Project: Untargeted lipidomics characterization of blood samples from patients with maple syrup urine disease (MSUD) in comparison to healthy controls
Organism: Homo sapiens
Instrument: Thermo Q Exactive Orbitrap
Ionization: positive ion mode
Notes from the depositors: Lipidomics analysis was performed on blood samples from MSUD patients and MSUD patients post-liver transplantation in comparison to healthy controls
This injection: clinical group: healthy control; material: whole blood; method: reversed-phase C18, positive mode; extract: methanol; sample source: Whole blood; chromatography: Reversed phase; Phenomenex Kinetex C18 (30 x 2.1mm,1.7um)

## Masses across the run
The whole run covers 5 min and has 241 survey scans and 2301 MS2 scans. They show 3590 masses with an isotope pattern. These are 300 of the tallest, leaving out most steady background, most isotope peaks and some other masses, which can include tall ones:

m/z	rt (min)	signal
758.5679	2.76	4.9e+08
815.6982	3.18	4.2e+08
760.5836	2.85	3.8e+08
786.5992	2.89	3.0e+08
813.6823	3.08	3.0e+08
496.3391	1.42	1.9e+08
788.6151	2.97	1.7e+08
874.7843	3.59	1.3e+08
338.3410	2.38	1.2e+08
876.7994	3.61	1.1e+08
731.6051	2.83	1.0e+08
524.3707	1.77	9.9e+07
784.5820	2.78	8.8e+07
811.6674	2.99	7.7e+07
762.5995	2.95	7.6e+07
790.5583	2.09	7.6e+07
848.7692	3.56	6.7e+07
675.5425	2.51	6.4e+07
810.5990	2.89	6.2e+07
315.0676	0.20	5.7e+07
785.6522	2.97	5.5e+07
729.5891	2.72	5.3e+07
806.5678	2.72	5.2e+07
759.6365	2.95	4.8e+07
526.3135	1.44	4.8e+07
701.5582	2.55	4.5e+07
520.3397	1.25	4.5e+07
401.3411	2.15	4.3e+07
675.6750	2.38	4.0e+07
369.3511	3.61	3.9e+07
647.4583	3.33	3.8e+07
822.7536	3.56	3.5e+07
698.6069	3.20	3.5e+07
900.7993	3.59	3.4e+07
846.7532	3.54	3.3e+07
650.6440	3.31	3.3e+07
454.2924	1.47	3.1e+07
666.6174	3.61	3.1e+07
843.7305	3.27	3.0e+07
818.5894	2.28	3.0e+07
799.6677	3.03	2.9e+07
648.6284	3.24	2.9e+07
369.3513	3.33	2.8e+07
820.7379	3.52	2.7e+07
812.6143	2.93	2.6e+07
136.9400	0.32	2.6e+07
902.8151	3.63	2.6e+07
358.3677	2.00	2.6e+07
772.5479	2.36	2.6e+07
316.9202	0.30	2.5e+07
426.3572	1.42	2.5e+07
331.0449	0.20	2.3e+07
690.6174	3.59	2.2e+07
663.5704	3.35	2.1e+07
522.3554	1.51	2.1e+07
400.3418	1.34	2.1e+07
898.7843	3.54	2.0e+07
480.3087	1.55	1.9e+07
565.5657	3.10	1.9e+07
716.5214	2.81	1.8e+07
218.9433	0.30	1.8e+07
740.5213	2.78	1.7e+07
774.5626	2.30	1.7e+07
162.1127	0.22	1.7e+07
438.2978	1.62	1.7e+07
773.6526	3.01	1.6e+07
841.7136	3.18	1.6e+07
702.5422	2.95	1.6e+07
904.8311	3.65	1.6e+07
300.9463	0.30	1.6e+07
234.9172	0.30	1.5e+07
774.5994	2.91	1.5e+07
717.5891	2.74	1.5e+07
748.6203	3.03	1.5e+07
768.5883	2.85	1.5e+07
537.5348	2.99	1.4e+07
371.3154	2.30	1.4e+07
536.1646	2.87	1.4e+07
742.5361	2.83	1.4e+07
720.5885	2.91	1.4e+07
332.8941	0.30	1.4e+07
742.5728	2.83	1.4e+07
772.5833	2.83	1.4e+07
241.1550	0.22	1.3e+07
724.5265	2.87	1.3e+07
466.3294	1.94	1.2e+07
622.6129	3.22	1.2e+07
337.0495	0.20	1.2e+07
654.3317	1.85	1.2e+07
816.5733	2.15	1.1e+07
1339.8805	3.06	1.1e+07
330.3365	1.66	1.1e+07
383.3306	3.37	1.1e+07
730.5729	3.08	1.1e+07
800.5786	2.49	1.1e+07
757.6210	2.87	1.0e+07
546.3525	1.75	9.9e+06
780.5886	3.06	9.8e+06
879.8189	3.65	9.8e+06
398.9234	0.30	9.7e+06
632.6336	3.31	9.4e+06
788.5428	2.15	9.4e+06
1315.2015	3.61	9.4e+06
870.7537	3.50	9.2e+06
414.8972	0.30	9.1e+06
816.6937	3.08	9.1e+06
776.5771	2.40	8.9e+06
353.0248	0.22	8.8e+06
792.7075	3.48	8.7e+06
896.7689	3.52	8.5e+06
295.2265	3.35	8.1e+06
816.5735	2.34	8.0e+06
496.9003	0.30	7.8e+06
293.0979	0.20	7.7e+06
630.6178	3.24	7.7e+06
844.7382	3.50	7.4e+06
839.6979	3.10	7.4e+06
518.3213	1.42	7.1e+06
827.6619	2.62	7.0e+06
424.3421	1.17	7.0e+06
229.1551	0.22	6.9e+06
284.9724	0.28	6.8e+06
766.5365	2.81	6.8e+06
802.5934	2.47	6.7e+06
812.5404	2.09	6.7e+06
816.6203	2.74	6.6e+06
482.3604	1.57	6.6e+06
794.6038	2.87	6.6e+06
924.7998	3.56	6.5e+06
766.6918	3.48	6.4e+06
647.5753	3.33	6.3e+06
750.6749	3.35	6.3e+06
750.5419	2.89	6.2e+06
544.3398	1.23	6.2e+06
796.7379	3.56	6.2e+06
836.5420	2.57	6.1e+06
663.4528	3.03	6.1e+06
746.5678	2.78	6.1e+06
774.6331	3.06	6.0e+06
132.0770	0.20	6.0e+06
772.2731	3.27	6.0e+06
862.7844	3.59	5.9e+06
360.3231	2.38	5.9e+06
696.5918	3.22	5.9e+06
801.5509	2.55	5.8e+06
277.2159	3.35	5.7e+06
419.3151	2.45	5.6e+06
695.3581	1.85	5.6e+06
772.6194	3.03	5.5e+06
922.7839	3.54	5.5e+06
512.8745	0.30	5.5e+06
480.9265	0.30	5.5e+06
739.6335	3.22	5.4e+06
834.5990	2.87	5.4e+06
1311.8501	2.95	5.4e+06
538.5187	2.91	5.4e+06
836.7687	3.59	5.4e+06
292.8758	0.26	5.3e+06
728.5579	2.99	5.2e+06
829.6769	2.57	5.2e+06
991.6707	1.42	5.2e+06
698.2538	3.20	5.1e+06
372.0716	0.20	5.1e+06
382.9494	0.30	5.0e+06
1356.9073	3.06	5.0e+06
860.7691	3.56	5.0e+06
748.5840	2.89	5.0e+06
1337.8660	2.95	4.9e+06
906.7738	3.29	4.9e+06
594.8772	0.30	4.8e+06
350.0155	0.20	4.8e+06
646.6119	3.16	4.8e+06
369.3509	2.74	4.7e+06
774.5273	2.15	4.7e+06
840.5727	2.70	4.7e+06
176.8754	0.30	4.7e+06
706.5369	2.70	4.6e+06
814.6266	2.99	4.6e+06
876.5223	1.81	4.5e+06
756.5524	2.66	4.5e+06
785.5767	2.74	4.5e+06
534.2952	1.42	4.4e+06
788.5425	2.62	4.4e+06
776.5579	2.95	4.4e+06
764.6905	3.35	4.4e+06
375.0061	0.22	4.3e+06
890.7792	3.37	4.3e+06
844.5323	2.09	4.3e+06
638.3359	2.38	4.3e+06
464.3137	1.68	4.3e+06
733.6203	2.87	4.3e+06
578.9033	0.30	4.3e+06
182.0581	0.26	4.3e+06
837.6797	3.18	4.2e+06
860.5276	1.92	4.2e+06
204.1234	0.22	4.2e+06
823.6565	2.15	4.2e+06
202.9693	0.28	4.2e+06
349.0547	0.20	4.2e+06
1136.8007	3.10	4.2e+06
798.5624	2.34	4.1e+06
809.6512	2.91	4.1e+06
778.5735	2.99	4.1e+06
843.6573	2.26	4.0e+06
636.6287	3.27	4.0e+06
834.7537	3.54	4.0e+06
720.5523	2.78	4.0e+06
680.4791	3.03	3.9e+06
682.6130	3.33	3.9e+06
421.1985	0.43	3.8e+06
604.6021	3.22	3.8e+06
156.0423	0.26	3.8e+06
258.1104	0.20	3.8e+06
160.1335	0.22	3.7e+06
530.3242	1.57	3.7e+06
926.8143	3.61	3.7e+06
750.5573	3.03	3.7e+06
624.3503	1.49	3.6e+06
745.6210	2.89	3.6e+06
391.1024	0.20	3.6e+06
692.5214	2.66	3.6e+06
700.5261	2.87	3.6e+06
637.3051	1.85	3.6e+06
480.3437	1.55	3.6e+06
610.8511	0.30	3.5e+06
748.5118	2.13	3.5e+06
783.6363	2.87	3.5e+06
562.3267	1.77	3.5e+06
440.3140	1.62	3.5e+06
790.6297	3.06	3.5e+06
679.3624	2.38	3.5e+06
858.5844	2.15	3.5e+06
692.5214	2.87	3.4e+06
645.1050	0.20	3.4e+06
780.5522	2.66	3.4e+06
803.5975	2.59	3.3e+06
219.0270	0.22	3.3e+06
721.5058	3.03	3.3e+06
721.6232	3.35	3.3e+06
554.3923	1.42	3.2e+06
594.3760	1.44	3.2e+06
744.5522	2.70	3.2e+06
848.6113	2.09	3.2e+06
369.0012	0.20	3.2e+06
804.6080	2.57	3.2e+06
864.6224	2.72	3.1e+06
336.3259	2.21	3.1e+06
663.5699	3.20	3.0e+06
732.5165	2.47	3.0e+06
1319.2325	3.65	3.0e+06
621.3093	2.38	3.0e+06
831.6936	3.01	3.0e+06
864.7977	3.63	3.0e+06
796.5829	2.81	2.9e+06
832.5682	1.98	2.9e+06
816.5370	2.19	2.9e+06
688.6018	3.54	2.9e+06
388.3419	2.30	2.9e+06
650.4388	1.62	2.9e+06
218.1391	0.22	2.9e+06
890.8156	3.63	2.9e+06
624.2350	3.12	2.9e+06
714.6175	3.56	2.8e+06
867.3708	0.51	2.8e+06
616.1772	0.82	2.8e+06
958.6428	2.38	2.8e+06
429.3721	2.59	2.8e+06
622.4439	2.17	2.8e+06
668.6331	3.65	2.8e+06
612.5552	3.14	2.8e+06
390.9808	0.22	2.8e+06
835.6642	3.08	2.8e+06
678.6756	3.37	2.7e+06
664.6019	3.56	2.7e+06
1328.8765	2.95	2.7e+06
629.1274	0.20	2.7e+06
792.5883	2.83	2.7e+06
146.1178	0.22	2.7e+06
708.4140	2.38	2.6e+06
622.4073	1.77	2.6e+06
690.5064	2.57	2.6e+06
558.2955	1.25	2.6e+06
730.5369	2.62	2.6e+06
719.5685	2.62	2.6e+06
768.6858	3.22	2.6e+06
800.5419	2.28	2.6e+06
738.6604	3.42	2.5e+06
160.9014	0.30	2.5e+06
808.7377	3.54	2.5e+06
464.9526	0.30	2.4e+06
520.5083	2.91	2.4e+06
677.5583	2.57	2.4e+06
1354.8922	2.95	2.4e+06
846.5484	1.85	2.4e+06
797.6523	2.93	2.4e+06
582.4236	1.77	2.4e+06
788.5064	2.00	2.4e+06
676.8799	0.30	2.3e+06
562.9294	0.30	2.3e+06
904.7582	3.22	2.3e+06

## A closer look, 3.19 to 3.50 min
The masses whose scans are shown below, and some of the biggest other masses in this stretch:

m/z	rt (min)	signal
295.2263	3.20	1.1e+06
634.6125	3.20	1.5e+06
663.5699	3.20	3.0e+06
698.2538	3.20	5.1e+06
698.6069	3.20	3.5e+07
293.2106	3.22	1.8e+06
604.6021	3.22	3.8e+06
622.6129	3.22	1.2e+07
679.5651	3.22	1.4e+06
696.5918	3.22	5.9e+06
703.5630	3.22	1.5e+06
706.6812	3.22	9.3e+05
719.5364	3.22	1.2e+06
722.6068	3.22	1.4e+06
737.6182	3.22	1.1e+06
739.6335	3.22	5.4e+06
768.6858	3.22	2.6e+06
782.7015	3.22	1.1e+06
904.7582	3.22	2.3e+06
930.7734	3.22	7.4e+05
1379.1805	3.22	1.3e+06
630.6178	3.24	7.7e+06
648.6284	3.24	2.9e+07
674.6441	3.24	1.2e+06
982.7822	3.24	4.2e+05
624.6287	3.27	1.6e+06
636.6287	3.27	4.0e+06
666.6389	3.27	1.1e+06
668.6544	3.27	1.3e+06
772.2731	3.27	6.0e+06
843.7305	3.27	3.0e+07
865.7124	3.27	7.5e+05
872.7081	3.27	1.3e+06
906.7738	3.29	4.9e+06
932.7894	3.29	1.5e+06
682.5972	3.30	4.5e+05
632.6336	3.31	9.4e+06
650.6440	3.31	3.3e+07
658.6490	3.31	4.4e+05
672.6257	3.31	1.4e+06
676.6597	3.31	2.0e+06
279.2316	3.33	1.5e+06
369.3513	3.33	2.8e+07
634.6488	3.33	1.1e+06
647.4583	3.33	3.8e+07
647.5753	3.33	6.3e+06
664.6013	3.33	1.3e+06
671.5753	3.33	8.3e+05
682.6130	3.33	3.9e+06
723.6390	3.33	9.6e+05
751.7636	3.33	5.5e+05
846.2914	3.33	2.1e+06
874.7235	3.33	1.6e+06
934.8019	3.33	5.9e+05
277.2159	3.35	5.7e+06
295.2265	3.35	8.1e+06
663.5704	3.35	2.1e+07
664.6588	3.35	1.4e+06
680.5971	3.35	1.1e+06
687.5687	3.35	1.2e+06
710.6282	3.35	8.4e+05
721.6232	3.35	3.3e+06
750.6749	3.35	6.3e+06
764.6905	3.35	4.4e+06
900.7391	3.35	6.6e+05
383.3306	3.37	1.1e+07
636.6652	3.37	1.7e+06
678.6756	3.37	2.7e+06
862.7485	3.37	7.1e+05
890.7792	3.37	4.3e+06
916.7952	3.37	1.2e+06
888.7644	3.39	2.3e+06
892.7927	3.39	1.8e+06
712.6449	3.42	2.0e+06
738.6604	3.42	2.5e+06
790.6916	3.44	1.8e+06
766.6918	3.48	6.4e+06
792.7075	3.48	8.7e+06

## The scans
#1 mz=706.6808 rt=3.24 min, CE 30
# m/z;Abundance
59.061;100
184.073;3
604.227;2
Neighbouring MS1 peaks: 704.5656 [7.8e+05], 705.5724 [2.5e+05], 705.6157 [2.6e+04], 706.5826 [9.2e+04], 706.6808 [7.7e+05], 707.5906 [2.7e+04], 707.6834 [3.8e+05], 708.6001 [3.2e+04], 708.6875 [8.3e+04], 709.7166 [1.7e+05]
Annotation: Low-mass fragments fit 59.061 C2H7N2+. Tentative formulas, best first: C44H88N3O3+, score 0.27. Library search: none.

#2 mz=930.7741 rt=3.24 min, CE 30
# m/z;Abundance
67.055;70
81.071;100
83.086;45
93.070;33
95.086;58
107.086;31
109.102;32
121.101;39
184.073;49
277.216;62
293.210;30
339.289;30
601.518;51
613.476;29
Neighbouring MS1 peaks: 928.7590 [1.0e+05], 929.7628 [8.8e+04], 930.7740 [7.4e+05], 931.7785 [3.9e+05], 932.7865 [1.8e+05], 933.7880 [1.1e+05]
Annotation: Low-mass fragments fit 121.101 C9H13+, 109.102 C8H13+, 107.086 C8H11+, 95.086 C7H11+, 93.070 C7H9+, 83.086 C6H11+, 81.071 C6H9+, 67.055 C5H7+. No confident formula. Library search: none.

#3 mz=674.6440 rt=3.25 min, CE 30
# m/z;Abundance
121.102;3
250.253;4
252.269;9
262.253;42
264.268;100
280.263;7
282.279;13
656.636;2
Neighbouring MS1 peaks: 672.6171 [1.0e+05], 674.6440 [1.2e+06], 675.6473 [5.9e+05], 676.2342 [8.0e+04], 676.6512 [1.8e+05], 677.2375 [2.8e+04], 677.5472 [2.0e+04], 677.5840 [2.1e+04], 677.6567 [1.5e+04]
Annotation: Tentatively the lipid Cer 42:0;O2 (C42H85NO3, [M+Na]+). This ion alone may not settle the call.
Fragment ions: 250.253 C17H32N+ | 252.269 C17H34N+ | 262.253 C16H33NNa+ | 264.268 C16H35NNa+ | 280.263 C16H35NNaO+

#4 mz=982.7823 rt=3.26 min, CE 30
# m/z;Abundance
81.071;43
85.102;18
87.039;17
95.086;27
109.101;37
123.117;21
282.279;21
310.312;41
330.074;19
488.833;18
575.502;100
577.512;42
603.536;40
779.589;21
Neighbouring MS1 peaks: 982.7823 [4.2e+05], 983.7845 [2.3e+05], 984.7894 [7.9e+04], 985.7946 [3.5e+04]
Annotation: Low-mass fragments fit 123.117 C9H15+, 109.101 C8H13+, 95.086 C7H11+, 85.102 C6H13+, 81.071 C6H9+. No confident formula. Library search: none.

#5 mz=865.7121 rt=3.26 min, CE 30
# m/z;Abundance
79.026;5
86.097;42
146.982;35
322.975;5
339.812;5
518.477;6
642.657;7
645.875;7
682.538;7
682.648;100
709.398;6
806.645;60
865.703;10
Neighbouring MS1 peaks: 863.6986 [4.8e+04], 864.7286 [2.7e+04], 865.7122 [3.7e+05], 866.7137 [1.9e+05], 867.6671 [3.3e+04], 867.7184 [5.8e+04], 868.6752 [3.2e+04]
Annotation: Tentatively the lipid SM 44:1;O2 (C49H99N2O6P, [M+Na]+).
Fragment ions: 86.097 C5H12N+ | 806.645 C46H90NNaO6P+ (C3H9N lost)

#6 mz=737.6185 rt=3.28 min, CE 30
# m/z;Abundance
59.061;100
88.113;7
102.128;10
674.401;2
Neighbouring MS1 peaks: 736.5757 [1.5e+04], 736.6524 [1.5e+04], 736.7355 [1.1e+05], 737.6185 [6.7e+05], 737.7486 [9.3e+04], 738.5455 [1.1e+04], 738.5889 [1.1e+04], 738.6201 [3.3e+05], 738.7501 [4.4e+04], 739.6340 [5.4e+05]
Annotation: Ion formula probably C47H81N2O4+. This ion alone may not settle the call.
Fragment ions: 59.061 C2H7N2+ | 88.113 C5H14N+ | 102.128 C6H16N+

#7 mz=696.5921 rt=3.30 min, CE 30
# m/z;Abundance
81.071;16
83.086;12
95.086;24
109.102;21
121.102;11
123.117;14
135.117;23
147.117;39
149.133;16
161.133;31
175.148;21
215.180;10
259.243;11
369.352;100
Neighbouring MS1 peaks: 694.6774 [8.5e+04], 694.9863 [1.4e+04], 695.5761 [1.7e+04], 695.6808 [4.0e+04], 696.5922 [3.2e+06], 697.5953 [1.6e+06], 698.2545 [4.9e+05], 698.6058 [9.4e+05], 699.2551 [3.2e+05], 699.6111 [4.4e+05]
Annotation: C45H78NO4+; most likely C45H74O4 as [M+NH4]+. No structure assigned.
Fragment ions: 81.071 C6H9+ | 83.086 C6H11+ | 95.086 C7H11+ | 109.102 C8H13+ | 121.102 C9H13+ | 123.117 C9H15+ | 135.117 C10H15+ | 147.117 C11H15+ | 149.133 C11H17+ | 161.133 C12H17+ | 175.148 C13H19+ | 215.180 C16H23+ | 259.243 C19H31+

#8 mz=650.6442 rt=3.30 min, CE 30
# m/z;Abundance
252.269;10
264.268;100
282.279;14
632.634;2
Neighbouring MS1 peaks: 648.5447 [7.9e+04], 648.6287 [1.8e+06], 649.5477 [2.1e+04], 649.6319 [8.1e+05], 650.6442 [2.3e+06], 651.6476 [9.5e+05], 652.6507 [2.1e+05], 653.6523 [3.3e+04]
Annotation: Cer 18:1;O2/24:0, C42H83NO3, [M+H]+; ceramide by its class-specific fragments. Double-bond positions are not determined.

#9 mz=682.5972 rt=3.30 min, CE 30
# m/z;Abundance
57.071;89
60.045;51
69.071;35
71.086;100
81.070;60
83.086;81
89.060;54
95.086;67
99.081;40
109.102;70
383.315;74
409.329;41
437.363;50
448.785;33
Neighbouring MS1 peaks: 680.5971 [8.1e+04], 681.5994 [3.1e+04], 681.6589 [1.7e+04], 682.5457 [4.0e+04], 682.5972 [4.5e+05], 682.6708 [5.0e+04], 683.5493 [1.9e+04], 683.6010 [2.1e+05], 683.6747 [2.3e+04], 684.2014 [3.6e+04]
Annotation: Ion formula probably C41H80NO6+.
Fragment ions: 57.071 C4H9+ | 69.071 C5H9+ | 71.086 C5H11+ | 81.070 C6H9+ | 83.086 C6H11+ | 95.086 C7H11+ | 99.081 C6H11O+ | 109.102 C8H13+ | 437.363 C27H49O4+

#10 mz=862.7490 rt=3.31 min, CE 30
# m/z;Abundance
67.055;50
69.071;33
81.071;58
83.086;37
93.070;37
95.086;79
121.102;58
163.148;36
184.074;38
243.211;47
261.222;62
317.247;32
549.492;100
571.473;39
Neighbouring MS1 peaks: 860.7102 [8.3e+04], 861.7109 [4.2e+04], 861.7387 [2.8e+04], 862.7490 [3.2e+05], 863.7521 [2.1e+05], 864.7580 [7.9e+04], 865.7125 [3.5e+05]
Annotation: Low-mass fragments fit 163.148 C12H19+, 121.102 C9H13+, 95.086 C7H11+, 93.070 C7H9+, 83.086 C6H11+, 81.071 C6H9+, 69.071 C5H9+, 67.055 C5H7+. No confident formula. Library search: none.

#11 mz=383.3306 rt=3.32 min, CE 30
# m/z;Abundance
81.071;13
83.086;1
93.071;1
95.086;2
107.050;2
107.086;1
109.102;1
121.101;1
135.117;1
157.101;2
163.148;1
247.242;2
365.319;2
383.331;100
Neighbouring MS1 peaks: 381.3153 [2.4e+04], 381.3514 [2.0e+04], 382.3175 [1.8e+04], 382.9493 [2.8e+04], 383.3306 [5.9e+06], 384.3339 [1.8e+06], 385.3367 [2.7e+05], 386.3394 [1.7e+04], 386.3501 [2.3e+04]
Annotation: Tentatively 3,5-cholestadien-7-one, CC(C)CCCC(C)C1CCC2C3C(=O)C=C4C=CCCC4(C)C3CCC12C or a related isomer (C27H42O, [M+H]+). Likely class: Steroids and steroid derivatives.
Possible structures for C27H42O [M+H]+ (probability): 3,5-cholestadien-7-one, CC(C)CCCC(C)C1CCC2C3C(=O)C=C4C=CCCC4(C)C3CCC12C (0.41) | CC(C)CCCC(C)C1CCC2C3=CC=C4CC(=O)CCC4(C)C3CCC21C (0.20) | CC(C)CCCC(C)C1CCC2C3=CC(=O)C4CC=CCC4(C)C3CCC21C (0.06) | other (0.33)
Fragment ions: 81.071 C6H9+ | 83.086 C6H11+ | 93.071 C7H9+ | 95.086 C7H11+ | 107.050 C7H7O+ | 107.086 C8H11+ | 109.102 C8H13+ | 121.101 C9H13+ | 135.117 C10H15+ | 157.101 C12H13+ | 163.148 C12H19+ | 247.242 C18H31+ | 383.331 C27H43O+ (precursor)

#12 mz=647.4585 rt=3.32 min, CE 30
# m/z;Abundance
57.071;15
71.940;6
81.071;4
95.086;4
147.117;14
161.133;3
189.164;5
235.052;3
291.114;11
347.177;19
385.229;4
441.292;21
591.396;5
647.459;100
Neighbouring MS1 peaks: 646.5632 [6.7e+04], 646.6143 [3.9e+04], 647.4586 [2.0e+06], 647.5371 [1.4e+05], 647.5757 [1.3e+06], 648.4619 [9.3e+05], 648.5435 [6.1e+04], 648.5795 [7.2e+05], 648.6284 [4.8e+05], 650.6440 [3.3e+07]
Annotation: Composition C42H64O3P+; not identified further. A better scan would help confirm this.

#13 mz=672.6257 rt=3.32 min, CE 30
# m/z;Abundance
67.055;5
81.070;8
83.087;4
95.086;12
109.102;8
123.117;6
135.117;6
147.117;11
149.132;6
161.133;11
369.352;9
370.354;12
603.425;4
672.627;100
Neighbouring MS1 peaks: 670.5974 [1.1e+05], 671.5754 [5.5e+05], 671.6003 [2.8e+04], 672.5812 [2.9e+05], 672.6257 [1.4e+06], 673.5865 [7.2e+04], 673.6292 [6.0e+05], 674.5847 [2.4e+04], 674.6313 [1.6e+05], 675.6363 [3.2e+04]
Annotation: Appears at about the same time as scan 8, and together they fit one molecule, C42H83NO3, as [M+H]+ there and [M+Na]+ here. Tentatively the lipid Cer 42:1;O2 (C42H83NO3, [M+Na]+). This ion alone may not settle the call.
Fragment ions: 67.055 C5H7+ | 81.070 C6H9+ | 83.087 C6H11+ | 95.086 C7H11+ | 109.102 C8H13+ | 123.117 C9H15+ | 135.117 C10H15+ | 147.117 C11H15+ | 149.132 C11H17+ | 161.133 C12H17+ | 672.627 C42H83NNaO3+ (precursor)

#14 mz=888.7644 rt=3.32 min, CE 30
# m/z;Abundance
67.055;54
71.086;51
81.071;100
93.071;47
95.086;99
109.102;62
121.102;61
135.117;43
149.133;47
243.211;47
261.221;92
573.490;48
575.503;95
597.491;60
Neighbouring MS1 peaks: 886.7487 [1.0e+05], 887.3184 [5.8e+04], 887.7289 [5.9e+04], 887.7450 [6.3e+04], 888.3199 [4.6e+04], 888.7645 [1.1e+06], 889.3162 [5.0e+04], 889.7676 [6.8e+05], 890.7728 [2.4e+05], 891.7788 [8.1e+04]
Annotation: Low-mass fragments fit 149.133 C11H17+, 135.117 C10H15+, 121.102 C9H13+, 109.102 C8H13+, 95.086 C7H11+, 93.071 C7H9+, 81.071 C6H9+, 71.086 C5H11+, 67.055 C5H7+. No confident formula. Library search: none.

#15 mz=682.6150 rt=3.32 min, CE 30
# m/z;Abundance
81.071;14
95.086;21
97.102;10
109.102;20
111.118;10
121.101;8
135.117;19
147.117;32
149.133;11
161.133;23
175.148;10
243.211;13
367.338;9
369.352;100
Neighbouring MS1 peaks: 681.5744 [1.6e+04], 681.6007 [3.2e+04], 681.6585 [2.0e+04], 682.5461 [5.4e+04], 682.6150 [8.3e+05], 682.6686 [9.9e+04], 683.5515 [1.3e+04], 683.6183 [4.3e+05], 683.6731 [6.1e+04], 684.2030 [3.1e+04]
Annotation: Composition C45H80NO3+; not identified further. Likely class: Steroids and steroid derivatives.
Fragment ions: 81.071 C6H9+ | 95.086 C7H11+ | 97.102 C7H13+ | 109.102 C8H13+ | 111.118 C8H15+ | 121.101 C9H13+ | 135.117 C10H15+ | 147.117 C11H15+ | 149.133 C11H17+ | 161.133 C12H17+ | 367.338 C27H43+

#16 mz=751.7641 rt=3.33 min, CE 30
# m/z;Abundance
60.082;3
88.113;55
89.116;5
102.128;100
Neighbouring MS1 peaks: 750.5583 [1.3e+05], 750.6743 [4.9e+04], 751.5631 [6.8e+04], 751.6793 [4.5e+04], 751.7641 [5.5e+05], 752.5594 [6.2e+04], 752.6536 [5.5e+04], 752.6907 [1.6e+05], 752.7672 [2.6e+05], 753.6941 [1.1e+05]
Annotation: Tentative formulas, best first: C48H99N2O3+, score 0.57. Top candidate: [M+H]+ of C48H98N2O3. If C48H99N2O3+: fragment formulas: 102.128 C6H16N+, 88.113 C5H14N+. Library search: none.

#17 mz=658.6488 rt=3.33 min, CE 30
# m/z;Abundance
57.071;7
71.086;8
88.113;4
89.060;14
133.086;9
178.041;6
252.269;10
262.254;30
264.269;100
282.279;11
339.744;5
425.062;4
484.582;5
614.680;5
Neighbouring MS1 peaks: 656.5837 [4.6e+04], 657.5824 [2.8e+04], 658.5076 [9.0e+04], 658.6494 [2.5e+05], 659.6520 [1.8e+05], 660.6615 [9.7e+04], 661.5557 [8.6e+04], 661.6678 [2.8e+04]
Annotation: Ion formula probably C42H85NNaO2+. This ion alone may not settle the call.
Fragment ions: 57.071 C4H9+ | 71.086 C5H11+ | 88.113 C5H14N+ | 252.269 C17H34N+ | 262.254 C18H32N+

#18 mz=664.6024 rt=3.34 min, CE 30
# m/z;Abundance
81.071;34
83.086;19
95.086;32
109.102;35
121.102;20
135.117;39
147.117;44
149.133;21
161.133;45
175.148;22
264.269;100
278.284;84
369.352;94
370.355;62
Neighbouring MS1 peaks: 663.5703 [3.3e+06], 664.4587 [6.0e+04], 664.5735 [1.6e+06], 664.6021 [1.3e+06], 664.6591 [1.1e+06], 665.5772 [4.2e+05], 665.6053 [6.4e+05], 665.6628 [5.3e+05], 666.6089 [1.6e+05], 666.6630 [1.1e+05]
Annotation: Composition C45H78NO2+; not identified further. Likely class: Steroids and steroid derivatives. The spectrum may be mixed.
Fragment ions: 81.071 C6H9+ | 83.086 C6H11+ | 95.086 C7H11+ | 109.102 C8H13+ | 121.102 C9H13+ | 135.117 C10H15+ | 147.117 C11H15+ | 149.133 C11H17+ | 161.133 C12H17+ | 175.148 C13H19+ | 278.284 C19H36N+ | 369.352 C27H45+

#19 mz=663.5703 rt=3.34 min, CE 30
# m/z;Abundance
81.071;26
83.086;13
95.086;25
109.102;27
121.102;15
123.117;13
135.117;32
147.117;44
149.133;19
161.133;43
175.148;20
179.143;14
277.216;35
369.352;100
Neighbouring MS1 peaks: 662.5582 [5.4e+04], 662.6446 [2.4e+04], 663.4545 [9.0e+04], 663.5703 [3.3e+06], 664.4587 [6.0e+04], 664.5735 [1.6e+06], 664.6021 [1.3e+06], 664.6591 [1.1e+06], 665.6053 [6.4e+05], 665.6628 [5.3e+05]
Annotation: Composition C45H75O3+; not identified further. Likely class: Steroids and steroid derivatives.
Fragment ions: 81.071 C6H9+ | 83.086 C6H11+ | 95.086 C7H11+ | 109.102 C8H13+ | 121.102 C9H13+ | 123.117 C9H15+ | 135.117 C10H15+ | 147.117 C11H15+ | 149.133 C11H17+ | 161.133 C12H17+ | 175.148 C13H19+

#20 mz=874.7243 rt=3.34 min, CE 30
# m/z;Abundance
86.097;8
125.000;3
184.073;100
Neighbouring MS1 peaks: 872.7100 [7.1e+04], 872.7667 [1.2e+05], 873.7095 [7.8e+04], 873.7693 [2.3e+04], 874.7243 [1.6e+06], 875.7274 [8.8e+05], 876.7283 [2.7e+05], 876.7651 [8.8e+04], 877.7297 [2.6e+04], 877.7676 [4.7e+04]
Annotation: C50H101NO8P+; most likely C50H100NO8P as [M+H]+. No structure assigned. Likely class: Glycerophospholipids.
Fragment ions: 86.097 C5H12N+ | 184.073 C5H15NO4P+

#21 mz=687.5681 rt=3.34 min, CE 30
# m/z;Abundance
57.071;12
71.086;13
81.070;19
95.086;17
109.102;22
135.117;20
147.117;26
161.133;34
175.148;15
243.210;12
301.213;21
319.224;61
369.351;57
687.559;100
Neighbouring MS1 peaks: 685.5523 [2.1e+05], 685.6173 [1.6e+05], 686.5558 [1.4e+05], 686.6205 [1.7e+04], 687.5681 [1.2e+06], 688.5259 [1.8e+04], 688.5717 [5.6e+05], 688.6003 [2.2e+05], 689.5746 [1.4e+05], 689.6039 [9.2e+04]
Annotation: Low-mass fragments fit 161.133 C12H17+, 135.117 C10H15+, 109.102 C8H13+, 95.086 C7H11+, 81.070 C6H9+, 71.086 C5H11+, 57.071 C4H9+. Tentative formulas, best first: C42H75N2O5+, score 0.19. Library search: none.

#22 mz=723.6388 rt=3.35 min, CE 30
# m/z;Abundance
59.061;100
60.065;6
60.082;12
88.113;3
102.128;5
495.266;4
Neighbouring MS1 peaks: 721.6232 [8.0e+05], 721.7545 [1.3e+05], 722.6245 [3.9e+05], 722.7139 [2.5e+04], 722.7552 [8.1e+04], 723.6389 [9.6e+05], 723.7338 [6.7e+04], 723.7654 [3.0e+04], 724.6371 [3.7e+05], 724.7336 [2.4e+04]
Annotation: Composition C47H83N2O3+; not identified further. This ion alone may not settle the call.
Fragment ions: 59.061 C2H7N2+ | 60.082 C3H10N+ | 102.128 C6H16N+

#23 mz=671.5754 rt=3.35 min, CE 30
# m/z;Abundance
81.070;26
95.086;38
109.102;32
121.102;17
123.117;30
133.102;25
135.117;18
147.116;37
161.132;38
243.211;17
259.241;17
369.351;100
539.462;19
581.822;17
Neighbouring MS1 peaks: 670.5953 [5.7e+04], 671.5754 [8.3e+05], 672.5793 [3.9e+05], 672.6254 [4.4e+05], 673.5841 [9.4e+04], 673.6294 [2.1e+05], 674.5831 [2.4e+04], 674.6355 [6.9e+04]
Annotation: Ion formula probably C47H75O2+.
Fragment ions: 81.070 C6H9+ | 95.086 C7H11+ | 109.102 C8H13+ | 121.102 C9H13+ | 123.117 C9H15+ | 133.102 C10H13+ | 135.117 C10H15+ | 161.132 C12H17+ | 539.462 C40H59+

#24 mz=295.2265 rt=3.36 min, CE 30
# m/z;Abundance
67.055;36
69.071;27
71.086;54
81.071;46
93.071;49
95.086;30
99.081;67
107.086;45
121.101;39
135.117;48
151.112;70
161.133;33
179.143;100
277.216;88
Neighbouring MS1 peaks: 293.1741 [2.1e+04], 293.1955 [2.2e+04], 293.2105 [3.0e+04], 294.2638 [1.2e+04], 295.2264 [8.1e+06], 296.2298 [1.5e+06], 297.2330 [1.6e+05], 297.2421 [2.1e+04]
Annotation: C18H31O3+; most likely C18H30O3 as [M+H]+. No structure assigned.
Fragment ions: 67.055 C5H7+ | 69.071 C5H9+ | 71.086 C5H11+ | 81.071 C6H9+ | 93.071 C7H9+ | 95.086 C7H11+ | 99.081 C6H11O+ | 107.086 C8H11+ | 121.101 C9H13+ | 135.117 C10H15+ | 151.112 C10H15O+ | 161.133 C12H17+ | 179.143 C12H19O+

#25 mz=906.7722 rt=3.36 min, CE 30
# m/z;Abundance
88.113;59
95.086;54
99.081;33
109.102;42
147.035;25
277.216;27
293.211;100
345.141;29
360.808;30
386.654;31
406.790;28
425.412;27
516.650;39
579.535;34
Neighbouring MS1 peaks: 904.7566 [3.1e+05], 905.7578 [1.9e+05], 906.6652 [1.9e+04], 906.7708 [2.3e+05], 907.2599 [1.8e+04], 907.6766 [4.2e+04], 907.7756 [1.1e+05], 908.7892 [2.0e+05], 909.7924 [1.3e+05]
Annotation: Low-mass fragments fit 109.102 C8H13+, 95.086 C7H11+, 88.113 C5H14N+. No confident formula. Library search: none.

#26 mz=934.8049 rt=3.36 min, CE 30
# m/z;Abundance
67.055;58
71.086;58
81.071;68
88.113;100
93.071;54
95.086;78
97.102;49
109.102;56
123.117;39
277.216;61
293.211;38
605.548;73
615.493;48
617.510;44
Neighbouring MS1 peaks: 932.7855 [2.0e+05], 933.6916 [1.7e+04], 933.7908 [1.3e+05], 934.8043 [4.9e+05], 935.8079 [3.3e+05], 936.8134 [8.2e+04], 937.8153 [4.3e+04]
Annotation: Low-mass fragments fit 109.102 C8H13+, 97.102 C7H13+, 95.086 C7H11+, 93.071 C7H9+, 88.113 C5H14N+, 81.071 C6H9+, 71.086 C5H11+, 67.055 C5H7+. No confident formula. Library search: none.

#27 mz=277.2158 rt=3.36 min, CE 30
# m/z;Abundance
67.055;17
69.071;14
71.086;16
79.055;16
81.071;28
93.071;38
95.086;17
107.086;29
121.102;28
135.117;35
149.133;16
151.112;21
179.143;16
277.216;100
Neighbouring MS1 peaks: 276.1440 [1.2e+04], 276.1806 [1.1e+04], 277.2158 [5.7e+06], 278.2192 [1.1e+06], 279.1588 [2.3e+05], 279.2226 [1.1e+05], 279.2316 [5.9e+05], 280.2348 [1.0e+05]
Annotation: Appears at about the same time as scan 24, and the two masses fit one molecule, C18H30O3, as [M+H]+ there and [M+H-H2O]+ here. The ion is then C18H29O2+.
Fragment ions: 67.055 C5H7+ | 69.071 C5H9+ | 71.086 C5H11+ | 79.055 C6H7+ | 81.071 C6H9+ | 93.071 C7H9+ | 95.086 C7H11+ | 107.086 C8H11+ | 121.102 C9H13+ | 135.117 C10H15+ | 149.133 C11H17+ | 151.112 C10H15O+ | 179.143 C12H19O+ (C6H10O lost) | 277.216 C18H29O2+ (precursor)

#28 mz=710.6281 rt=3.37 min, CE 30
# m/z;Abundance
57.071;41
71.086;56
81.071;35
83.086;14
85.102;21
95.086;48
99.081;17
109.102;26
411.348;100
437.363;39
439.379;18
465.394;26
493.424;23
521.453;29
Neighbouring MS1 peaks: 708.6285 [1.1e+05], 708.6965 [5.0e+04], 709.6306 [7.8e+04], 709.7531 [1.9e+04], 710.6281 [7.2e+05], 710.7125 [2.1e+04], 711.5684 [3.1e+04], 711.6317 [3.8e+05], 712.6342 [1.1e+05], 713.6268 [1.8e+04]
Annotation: Composition C43H84NO6+; not identified further. Likely class: Glycerolipids.
Fragment ions: 57.071 C4H9+ | 71.086 C5H11+ | 81.071 C6H9+ | 83.086 C6H11+ | 85.102 C6H13+ | 95.086 C7H11+ | 99.081 C6H11O+ | 109.102 C8H13+ | 411.348 C25H47O4+ | 437.363 C27H49O4+ | 439.379 C27H51O4+ | 465.394 C29H53O4+

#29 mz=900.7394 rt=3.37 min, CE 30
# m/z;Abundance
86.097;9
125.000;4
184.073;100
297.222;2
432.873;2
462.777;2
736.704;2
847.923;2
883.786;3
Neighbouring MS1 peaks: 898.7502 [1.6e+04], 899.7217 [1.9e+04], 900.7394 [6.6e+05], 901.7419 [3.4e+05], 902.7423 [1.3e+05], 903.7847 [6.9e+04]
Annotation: PC 44:1, C52H102NO8P, [M+H]+; phosphatidylcholine by its class-specific fragments. Sum composition; the individual chains are not resolved.
Fragment ions: 86.097 C5H12N+ | 125.000 C2H6O4P+ | 184.073 C5H15NO4P+

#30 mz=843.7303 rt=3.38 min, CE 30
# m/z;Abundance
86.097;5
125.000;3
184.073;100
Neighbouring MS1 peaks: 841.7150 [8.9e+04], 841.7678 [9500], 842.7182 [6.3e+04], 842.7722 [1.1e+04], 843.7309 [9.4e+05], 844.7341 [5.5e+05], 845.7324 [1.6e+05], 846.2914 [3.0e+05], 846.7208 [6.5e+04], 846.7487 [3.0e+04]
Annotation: Comes out with scan 5, and the two masses fit one molecule, C49H99N2O6P, as [M+Na]+ there and [M+H]+ here. Lipid: SM 44:1;O2 (C49H99N2O6P, [M+H]+). Sum composition; the individual chains are not resolved.
Fragment ions: 86.097 C5H12N+ | 184.073 C5H15NO4P+

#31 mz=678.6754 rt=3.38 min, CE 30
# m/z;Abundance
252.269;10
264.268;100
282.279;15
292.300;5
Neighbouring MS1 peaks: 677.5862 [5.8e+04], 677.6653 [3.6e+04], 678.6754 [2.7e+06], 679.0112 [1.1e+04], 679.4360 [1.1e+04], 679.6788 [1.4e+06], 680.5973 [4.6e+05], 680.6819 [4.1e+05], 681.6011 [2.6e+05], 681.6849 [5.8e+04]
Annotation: [M+H]+ of Cer 18:1;O2/26:0, C44H87NO3 (rule-based lipid annotation).

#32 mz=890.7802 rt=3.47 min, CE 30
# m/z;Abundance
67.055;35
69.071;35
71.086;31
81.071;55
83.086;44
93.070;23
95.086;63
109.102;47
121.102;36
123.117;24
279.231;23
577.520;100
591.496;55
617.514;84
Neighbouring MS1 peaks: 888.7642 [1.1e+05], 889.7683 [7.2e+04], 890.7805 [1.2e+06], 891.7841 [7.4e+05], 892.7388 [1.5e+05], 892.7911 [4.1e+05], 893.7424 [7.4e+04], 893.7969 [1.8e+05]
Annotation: C55H104NO7+; most likely C55H100O7 as [M+NH4]+. No structure assigned. Likely class: Glycerolipids.
Fragment ions: 67.055 C5H7+ | 69.071 C5H9+ | 71.086 C5H11+ | 81.071 C6H9+ | 83.086 C6H11+ | 93.070 C7H9+ | 95.086 C7H11+ | 109.102 C8H13+ | 121.102 C9H13+ | 123.117 C9H15+ | 577.520 C37H69O4+

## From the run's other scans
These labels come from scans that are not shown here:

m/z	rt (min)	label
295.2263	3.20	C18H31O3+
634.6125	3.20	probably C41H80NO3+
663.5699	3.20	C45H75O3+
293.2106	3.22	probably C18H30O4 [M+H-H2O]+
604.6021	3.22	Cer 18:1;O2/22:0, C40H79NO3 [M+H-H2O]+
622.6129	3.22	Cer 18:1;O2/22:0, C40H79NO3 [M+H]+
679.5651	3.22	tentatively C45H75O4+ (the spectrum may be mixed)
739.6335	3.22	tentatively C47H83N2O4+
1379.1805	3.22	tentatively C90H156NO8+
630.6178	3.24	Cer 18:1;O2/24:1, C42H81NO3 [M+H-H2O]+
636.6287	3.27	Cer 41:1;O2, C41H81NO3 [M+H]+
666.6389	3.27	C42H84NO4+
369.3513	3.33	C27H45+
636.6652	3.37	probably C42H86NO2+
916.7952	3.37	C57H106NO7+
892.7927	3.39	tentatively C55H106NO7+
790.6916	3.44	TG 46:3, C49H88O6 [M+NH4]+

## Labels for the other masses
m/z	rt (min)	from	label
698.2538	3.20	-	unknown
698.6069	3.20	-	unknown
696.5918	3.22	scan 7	probably C45H74O4 [M+NH4]+
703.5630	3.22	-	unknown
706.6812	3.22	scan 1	unknown
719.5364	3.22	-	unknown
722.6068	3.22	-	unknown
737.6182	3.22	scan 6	tentatively C47H81N2O4+
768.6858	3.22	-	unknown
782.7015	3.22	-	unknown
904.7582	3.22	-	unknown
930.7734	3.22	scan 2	unknown
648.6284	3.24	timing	probably [M+H]+ of the molecule that gives 630.6178 (Cer 18:1;O2/24:1)
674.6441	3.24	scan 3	tentatively Cer 42:0;O2, C42H85NO3 [M+Na]+
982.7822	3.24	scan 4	unknown
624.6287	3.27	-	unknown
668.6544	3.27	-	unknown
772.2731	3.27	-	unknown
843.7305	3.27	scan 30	SM 44:1;O2, C49H99N2O6P [M+H]+
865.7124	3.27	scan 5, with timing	probably [M+Na]+ of the molecule that gives 843.7305 (SM 44:1;O2)
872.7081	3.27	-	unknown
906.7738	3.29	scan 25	unknown
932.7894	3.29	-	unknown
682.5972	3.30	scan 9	tentatively C41H80NO6+
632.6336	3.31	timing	probably [M+H-H2O]+ of the molecule that gives 650.6440 (Cer 18:1;O2/24:0)
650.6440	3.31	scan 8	Cer 18:1;O2/24:0, C42H83NO3 [M+H]+
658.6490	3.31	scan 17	tentatively C42H85NNaO2+
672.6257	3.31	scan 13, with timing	probably [M+Na]+ of the molecule that gives 650.6440 (Cer 18:1;O2/24:0)
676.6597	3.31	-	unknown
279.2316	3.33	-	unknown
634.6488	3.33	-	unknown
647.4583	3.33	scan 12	probably C42H64O3P+
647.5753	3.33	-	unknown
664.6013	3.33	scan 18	C45H78NO2+ (the spectrum may be mixed)
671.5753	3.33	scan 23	tentatively C47H75O2+
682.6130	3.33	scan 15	C45H80NO3+
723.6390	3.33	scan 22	probably C47H83N2O3+
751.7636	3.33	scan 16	unknown
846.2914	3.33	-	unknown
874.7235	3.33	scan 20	probably C50H100NO8P [M+H]+
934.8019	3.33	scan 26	unknown
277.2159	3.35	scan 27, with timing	probably [M+H-H2O]+ of the molecule that gives 295.2265 (C18H30O3)
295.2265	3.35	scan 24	probably C18H30O3 [M+H]+
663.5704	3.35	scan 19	C45H75O3+
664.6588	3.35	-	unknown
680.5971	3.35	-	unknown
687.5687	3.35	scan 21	unknown
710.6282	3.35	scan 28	C43H84NO6+
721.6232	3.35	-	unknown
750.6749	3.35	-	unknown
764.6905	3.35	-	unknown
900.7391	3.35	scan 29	PC 44:1, C52H102NO8P [M+H]+
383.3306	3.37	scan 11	tentatively 3,5-cholestadien-7-one or an isomer, C27H42O [M+H]+
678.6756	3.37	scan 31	Cer 18:1;O2/26:0, C44H87NO3 [M+H]+
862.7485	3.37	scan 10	unknown
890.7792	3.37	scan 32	probably C55H100O7 [M+NH4]+
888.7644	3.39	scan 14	unknown
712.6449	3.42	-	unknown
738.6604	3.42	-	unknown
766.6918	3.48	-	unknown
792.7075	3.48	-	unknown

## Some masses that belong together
- At 3.24 min, 2 masses probably come from one molecule, Cer 18:1;O2/24:1 (C42H81NO3): 630.6178 [M+H-H2O]+ and 648.6284 [M+H]+.
- At 3.27 min, 2 masses probably come from one molecule, SM 44:1;O2 (C49H99N2O6P): 843.7305 [M+H]+ and 865.7124 [M+Na]+.
- At 3.31 min, 3 masses probably come from one molecule, Cer 18:1;O2/24:0 (C42H83NO3): 650.6440 [M+H]+, 672.6257 [M+Na]+ and 632.6336 [M+H-H2O]+.
- At 3.35 min, 2 masses probably come from one molecule, C18H30O3: 295.2265 [M+H]+ and 277.2159 [M+H-H2O]+.